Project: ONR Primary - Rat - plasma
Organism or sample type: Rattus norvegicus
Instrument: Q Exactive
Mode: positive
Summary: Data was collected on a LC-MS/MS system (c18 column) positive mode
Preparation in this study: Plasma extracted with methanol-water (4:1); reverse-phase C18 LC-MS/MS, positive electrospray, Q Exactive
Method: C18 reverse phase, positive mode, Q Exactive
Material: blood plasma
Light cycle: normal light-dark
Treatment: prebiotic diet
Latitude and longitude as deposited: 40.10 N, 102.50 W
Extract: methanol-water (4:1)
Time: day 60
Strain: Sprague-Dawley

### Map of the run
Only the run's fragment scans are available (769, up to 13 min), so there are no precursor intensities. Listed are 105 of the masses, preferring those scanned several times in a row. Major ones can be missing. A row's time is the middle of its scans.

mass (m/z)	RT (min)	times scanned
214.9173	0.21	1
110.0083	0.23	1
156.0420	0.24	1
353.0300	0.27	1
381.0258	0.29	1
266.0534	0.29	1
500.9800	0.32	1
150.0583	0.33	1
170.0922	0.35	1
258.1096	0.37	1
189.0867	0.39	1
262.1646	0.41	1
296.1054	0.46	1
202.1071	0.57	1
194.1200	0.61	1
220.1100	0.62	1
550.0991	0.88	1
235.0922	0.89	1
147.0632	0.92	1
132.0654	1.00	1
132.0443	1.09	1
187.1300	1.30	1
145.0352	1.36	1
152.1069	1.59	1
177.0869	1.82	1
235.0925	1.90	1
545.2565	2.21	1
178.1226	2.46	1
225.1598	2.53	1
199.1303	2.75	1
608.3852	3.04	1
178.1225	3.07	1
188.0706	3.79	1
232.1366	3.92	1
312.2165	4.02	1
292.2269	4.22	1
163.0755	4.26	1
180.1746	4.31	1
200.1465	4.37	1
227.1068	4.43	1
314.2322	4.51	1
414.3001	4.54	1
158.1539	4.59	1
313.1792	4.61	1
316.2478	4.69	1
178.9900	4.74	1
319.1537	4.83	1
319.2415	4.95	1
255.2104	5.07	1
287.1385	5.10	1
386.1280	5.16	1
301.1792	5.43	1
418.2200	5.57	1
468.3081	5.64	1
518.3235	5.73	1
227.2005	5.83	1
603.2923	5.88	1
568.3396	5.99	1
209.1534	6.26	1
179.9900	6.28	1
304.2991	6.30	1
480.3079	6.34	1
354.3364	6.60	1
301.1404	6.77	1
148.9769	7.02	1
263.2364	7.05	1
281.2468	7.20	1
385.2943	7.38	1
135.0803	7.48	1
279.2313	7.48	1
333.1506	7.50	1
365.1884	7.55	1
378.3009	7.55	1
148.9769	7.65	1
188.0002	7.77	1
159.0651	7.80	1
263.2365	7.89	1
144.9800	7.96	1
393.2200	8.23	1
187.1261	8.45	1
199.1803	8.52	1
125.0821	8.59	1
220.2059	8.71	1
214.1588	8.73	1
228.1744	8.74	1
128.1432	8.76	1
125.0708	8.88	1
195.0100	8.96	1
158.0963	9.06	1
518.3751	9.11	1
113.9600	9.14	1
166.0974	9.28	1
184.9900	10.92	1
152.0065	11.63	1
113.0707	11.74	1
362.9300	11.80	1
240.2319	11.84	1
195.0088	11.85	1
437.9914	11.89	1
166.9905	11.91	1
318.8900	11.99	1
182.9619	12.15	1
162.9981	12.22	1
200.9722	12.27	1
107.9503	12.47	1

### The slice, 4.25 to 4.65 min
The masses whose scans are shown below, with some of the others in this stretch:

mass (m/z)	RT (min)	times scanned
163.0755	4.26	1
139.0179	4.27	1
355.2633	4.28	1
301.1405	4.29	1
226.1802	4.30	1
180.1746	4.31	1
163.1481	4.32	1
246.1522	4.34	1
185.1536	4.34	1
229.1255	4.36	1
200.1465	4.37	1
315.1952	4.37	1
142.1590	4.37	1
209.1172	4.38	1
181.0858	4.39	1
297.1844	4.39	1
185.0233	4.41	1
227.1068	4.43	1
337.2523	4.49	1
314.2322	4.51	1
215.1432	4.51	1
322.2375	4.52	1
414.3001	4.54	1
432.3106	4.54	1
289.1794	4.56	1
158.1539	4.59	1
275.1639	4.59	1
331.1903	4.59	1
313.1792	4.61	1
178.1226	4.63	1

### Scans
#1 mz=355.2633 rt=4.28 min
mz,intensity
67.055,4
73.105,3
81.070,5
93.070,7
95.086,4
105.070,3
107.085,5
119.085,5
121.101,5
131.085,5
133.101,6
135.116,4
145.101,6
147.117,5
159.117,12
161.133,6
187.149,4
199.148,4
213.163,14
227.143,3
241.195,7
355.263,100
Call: Composition C24H35O2+; not identified further.
Peak assignments:
355.263 precursor
241.195 C18H25+
227.143 C16H19O+
213.163 C16H21+
199.148 C15H19+
187.149 C14H19+
161.133 C12H17+
159.117 C12H15+
147.117 C11H15+
145.101 C11H13+
135.116 C10H15+
133.101 C10H13+
131.085 C10H11+
121.101 C9H13+
119.085 C9H11+
107.085 C8H11+
105.070 C8H9+
95.086 C7H11+
93.070 C7H9+
81.070 C6H9+
67.055 C5H7+

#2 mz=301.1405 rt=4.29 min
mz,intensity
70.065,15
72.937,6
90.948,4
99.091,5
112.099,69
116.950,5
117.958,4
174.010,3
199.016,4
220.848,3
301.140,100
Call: Formula candidates: C14H17N6O2+ 0.59. The first would be C14H16N6O2 as [M+H]+. If C14H17N6O2+: peaks explained: 99.091 C5H11N2+, 70.065 C4H8N+. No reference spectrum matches.

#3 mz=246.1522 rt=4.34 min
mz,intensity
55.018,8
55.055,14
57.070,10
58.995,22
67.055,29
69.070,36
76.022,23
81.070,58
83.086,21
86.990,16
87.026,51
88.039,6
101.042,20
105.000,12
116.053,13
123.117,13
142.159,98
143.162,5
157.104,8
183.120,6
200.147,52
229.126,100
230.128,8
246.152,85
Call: Likely 2-octyl-1,3-thiazolidine-4-carboxylic acid, CCCCCCCCC1NC(C(=O)O)CS1 (C12H23NO2S, [M+H]+).
Peak assignments:
246.152 precursor
229.126 C12H21O2S+ loss of NH3
200.147 C11H22NS+ loss of CH2O2
183.120 C11H19S+ loss of CH5NO2
157.104 C9H17S+ loss of C3H7NO2
142.159 C9H20N+
123.117 C9H15+
116.053 C5H10NS+
105.000 C3H5O2S+
101.042 C5H9S+
88.039 C3H6NO2+
87.026 C4H7S+
86.990 C3H3OS+
83.086 C6H11+
81.070 C6H9+
76.022 C2H6NS+
69.070 C5H9+
67.055 C5H7+
58.995 C2H3S+
57.070 C4H9+
55.055 C4H7+
55.018 C3H3O+
Structure candidates for C12H23NO2S [M+H]+, most likely first:
2-octyl-1,3-thiazolidine-4-carboxylic acid, CCCCCCCCC1NC(C(=O)O)CS1 (0.70)
none of these (0.30)

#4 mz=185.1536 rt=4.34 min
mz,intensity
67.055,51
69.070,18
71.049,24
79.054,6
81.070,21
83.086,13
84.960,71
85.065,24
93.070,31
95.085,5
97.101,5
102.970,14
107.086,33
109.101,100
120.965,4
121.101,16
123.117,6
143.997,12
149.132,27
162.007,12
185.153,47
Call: Composition C11H21O2+; not identified further.
Peak assignments:
185.153 precursor
149.132 C11H17+ loss of 2 H2O
123.117 C9H15+ loss of C2H6O2
121.101 C9H13+
109.101 C8H13+ loss of C3H8O2
107.086 C8H11+
97.101 C7H13+ loss of C4H8O2
95.085 C7H11+ loss of C4H10O2
93.070 C7H9+
85.065 C5H9O+
83.086 C6H11+
81.070 C6H9+
79.054 C6H7+
71.049 C4H7O+
69.070 C5H9+
67.055 C5H7+
Structure candidates, most likely first:
undecane-2,10-dione, CC(=O)CCCCCCCC(C)=O as [M+H]+ (0.11)
4,6-dihydroxy-9-methyldecan-2-one, CC(=O)CC(O)CC(O)CCC(C)C as [M+H-H2O]+ (0.04)
none of these (0.85)

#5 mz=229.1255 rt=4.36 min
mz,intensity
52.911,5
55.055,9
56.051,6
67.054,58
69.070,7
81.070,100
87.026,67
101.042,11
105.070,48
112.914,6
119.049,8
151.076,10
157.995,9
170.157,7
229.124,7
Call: Elutes with scan 3, and together they fit one molecule, C12H23NO2S, as [M+H]+ there and [M+H-NH3]+ here. That would make the ion C12H21O2S+.
Peak assignments:
229.124 precursor
151.076 C9H11O2+
119.049 C8H7O+
105.070 C8H9+
101.042 C5H9S+
87.026 C4H7S+
81.070 C6H9+
69.070 C5H9+
67.054 C5H7+
55.055 C4H7+

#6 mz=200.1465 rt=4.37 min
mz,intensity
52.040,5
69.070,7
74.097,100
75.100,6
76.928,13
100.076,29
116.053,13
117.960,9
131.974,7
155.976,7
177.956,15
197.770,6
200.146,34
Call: Tentative composition C11H22NS+. This spectrum alone may not be enough to confirm it.
Peak assignments:
200.146 precursor
116.053 C5H10NS+ loss of C6H12
74.097 C4H12N+
69.070 C5H9+

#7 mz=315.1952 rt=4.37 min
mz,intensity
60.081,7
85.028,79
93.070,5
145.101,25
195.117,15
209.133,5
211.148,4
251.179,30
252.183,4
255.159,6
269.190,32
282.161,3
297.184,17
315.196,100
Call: Composition C20H27O3+; not identified further.
Peak assignments:
315.196 precursor
297.184 C20H25O2+ loss of H2O
269.190 C19H25O+ loss of CH2O2
251.179 C19H23+ loss of CH2O2 + H2O
211.148 C16H19+
209.133 C16H17+
195.117 C15H15+
145.101 C11H13+
93.070 C7H9+
85.028 C4H5O2+

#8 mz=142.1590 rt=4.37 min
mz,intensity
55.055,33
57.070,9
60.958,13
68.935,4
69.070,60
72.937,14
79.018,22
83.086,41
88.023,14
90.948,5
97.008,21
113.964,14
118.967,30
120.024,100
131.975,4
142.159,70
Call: Composition C9H20N+; not identified further. Much of the strong signal is not assigned to this ion.

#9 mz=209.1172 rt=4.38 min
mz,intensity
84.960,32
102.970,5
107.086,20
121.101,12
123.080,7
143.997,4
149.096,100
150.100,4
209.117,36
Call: Composition C12H17O3+; not identified further.
Peak assignments:
209.117 precursor
149.096 C10H13O+ loss of C2H4O2
123.080 C8H11O+ loss of C4H6O2
121.101 C9H13+ loss of C3H4O3
107.086 C8H11+

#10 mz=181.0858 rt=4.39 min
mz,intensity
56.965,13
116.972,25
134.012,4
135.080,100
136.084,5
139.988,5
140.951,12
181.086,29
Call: Ion C10H13O3+, likely [M+H]+ of C10H12O3; structure open.
Peak assignments:
181.086 precursor
135.080 C9H11O+ loss of CH2O2

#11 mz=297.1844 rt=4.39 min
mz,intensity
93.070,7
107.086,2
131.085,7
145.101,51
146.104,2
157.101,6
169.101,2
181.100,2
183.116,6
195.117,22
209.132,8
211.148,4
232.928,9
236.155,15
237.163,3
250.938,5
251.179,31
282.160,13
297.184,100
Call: Composition C20H25O2+; not identified further.
Peak assignments:
297.184 precursor
251.179 C19H23+ loss of CH2O2
237.163 C18H21+ loss of C2H4O2
236.155 C18H20+•
211.148 C16H19+ loss of C4H6O2
209.132 C16H17+ loss of C4H8O2
195.117 C15H15+
183.116 C14H15+
181.100 C14H13+
169.101 C13H13+
157.101 C12H13+
145.101 C11H13+
131.085 C10H11+
107.086 C8H11+
93.070 C7H9+

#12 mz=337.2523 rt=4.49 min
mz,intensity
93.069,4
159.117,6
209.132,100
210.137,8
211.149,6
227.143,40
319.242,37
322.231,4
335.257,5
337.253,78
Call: Tentative composition C24H33O+.
Peak assignments:
337.253 precursor
319.242 C24H31+ loss of H2O
227.143 C16H19O+
211.149 C16H19+
209.132 C16H17+
159.117 C12H15+
93.069 C7H9+

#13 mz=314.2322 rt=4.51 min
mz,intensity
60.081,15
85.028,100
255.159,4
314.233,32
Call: Level 3: CAR 10:1 | C17H31NO4 | [M+H]+.
Peak assignments:
314.233 precursor
255.159 C14H23O4+ loss of C3H9N
85.028 C4H5O2+
60.081 C3H10N+

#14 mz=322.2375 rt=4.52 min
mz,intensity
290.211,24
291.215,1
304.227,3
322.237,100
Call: Ion C19H32NO3+, likely [M+H]+ of C19H31NO3; structure open.
Peak assignments:
322.237 precursor
304.227 C19H30NO2+ loss of H2O
290.211 C18H28NO2+ loss of CH4O

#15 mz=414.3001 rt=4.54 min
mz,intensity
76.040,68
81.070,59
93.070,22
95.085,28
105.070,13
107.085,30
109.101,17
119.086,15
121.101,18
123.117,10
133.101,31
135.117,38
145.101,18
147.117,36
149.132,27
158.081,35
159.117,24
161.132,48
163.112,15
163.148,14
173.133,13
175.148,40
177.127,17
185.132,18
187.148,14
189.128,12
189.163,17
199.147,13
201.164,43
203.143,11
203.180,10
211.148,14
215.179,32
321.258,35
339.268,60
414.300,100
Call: Composition C26H40NO3+; not identified further.
Peak assignments:
414.300 precursor
339.268 C24H35O+ loss of C2H5NO2
321.258 C24H33+ loss of C2H7NO3
215.179 C16H23+
211.148 C16H19+
203.180 C15H23+
203.143 C14H19O+
201.164 C15H21+
199.147 C15H19+
189.163 C14H21+
189.128 C13H17O+
187.148 C14H19+
185.132 C14H17+
177.127 C12H17O+
175.148 C13H19+
173.133 C13H17+
163.148 C12H19+
163.112 C11H15O+
161.132 C12H17+
159.117 C12H15+
158.081 C7H12NO3+
149.132 C11H17+
147.117 C11H15+
145.101 C11H13+
135.117 C10H15+
133.101 C10H13+
123.117 C9H15+
121.101 C9H13+
119.086 C9H11+
109.101 C8H13+
107.085 C8H11+
105.070 C8H9+
95.085 C7H11+
93.070 C7H9+
81.070 C6H9+
76.040 C2H6NO2+

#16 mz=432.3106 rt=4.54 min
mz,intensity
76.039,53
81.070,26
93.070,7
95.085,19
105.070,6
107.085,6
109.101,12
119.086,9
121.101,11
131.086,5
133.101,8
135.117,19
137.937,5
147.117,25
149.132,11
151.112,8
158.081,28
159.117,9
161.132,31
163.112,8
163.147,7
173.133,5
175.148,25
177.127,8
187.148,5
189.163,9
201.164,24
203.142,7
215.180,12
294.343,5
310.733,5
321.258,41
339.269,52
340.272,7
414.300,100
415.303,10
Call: C26H43NO5, seen as [M+H-H2O]+. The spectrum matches Glycoursodeoxycholic acid, C1C(O)CCC2(C)C1CC(O)C1C2CCC2(C)C(C(C)CCC(=O)NCC(=O)O)CCC12 (MSI level 2). Stereochemistry is not determined.
Peak assignments:
414.300 C26H40NO3+ loss of H2O
321.258 C24H33+
215.180 C16H23+
201.164 C15H21+
189.163 C14H21+
187.148 C14H19+
177.127 C12H17O+
175.148 C13H19+
173.133 C13H17+
163.147 C12H19+
163.112 C11H15O+
161.132 C12H17+
159.117 C12H15+
158.081 C7H12NO3+
149.132 C11H17+
147.117 C11H15+
135.117 C10H15+
133.101 C10H13+
121.101 C9H13+
119.086 C9H11+
109.101 C8H13+
107.085 C8H11+
105.070 C8H9+
95.085 C7H11+
93.070 C7H9+
81.070 C6H9+
76.039 C2H6NO2+

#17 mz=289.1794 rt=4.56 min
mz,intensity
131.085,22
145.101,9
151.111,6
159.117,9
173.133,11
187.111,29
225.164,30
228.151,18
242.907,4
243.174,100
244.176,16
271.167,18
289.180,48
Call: Composition C18H25O3+; not identified further.
Peak assignments:
289.180 precursor
243.174 C17H23O+ loss of CH2O2
228.151 C16H20O+•
225.164 C17H21+ loss of CH2O2 + H2O
187.111 C13H15O+
173.133 C13H17+
159.117 C12H15+
151.111 C10H15O+
145.101 C11H13+
131.085 C10H11+

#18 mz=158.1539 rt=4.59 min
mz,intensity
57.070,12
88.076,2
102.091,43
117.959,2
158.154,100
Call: Ion C9H20NO+, likely [M+H]+ of C9H19NO; structure open.
Peak assignments:
158.154 precursor
102.091 C5H12NO+ loss of C4H8
88.076 C4H10NO+ loss of C5H10
57.070 C4H9+

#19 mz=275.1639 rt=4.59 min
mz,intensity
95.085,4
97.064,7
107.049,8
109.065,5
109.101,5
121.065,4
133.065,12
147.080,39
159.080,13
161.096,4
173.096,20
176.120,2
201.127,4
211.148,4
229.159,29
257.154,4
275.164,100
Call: Composition C17H23O3+; not identified further. Class: Prenol lipids.
Peak assignments:
275.164 precursor
257.154 C17H21O2+ loss of H2O
229.159 C16H21O+ loss of CH2O2
211.148 C16H19+ loss of CH2O2 + H2O
201.127 C14H17O+ loss of C3H6O2
173.096 C12H13O+
161.096 C11H13O+
159.080 C11H11O+
147.080 C10H11O+
133.065 C9H9O+
121.065 C8H9O+
109.101 C8H13+
109.065 C7H9O+
107.049 C7H7O+
97.064 C6H9O+
95.085 C7H11+

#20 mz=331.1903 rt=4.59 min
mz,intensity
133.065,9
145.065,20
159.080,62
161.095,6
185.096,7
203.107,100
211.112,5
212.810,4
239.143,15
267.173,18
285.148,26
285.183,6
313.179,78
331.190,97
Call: Likely 15-Hydroxy-7-oxodehydroabietic acid, CC(C)(O)c1ccc2c(c1)C(=O)CC1C(C)(C(=O)O)CCCC21C or a close isomer (C20H26O4, [M+H]+). Class: Prenol lipids.
Peak assignments:
331.190 precursor
313.179 C20H25O3+ loss of H2O
285.148 C18H21O3+ loss of C2H6O
267.173 C19H23O+ loss of CH2O2 + H2O
239.143 C17H19O+ loss of C3H8O3
211.112 C15H15O+
203.107 C13H15O2+
185.096 C13H13O+
161.095 C11H13O+
159.080 C11H11O+
145.065 C10H9O+
133.065 C9H9O+
Structure candidates for C20H26O4 [M+H]+, most likely first:
15-Hydroxy-7-oxodehydroabietic acid, CC(C)(O)c1ccc2c(c1)C(=O)CC1C(C)(C(=O)O)CCCC21C (0.46)
CC(CO)c1ccc2c(c1)C(=O)CC1C(C)(C(=O)O)CCCC21C (in silico) (0.03)
none of these (0.51)

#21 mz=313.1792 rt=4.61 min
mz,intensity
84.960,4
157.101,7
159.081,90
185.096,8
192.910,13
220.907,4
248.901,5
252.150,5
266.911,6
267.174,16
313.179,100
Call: Comes out with scan 20, and the two masses fit one molecule, C20H26O4, as [M+H]+ there and [M+H-H2O]+ here. So this ion is probably C20H25O3+.
Peak assignments:
313.179 precursor
267.174 C19H23O+ loss of CH2O2
185.096 C13H13O+
159.081 C11H11O+
157.101 C12H13+

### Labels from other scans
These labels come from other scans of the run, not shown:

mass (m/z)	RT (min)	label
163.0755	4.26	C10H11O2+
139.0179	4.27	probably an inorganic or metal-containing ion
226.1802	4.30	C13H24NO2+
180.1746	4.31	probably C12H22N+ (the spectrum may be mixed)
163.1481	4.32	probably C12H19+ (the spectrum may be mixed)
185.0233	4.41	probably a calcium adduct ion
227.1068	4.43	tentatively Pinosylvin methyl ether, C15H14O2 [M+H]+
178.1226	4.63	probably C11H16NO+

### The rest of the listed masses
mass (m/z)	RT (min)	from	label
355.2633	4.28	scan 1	C24H35O2+
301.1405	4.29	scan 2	unknown
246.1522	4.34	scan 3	likely 2-octyl-1,3-thiazolidine-4-carboxylic acid, C12H23NO2S [M+H]+
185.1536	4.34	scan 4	C11H21O2+
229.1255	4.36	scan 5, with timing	probably [M+H-NH3]+ of the molecule that gives 246.1522 (likely 2-octyl-1,3-thiazolidine-4-carboxylic acid)
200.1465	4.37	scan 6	tentatively C11H22NS+
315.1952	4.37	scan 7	C20H27O3+
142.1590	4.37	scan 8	probably C9H20N+ (the spectrum may be mixed)
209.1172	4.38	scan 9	C12H17O3+
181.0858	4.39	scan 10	probably C10H12O3 [M+H]+
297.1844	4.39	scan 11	C20H25O2+
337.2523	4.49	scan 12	tentatively C24H33O+
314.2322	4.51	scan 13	CAR 10:1, C17H31NO4 [M+H]+
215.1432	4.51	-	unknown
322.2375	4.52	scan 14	probably C19H31NO3 [M+H]+
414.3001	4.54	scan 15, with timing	probably [M+H-2H2O]+ of the molecule that gives 432.3106 (putatively Glycoursodeoxycholic acid)
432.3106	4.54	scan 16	putatively Glycoursodeoxycholic acid, C26H43NO5 [M+H-H2O]+
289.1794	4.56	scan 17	C18H25O3+
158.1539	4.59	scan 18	probably C9H19NO [M+H]+
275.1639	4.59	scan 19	C17H23O3+
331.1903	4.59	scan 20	likely 15-Hydroxy-7-oxodehydroabietic acid or an isomer, C20H26O4 [M+H]+
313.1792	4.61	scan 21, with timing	probably [M+H-H2O]+ of the molecule that gives 331.1903 (likely 15-Hydroxy-7-oxodehydroabietic acid or an isomer)

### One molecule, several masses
- At 4.34 min, 2 masses probably come from one molecule, likely 2-octyl-1,3-thiazolidine-4-carboxylic acid (C12H23NO2S): 246.1522 [M+H]+ and 229.1255 [M+H-NH3]+.
- At 4.54 min, 2 masses probably come from one molecule, putatively Glycoursodeoxycholic acid (C26H43NO5): 432.3106 [M+H-H2O]+ and 414.3001 [M+H-2H2O]+.
- At 4.59 min, 2 masses probably come from one molecule, likely 15-Hydroxy-7-oxodehydroabietic acid or an isomer (C20H26O4): 331.1903 [M+H]+ and 313.1792 [M+H-H2O]+.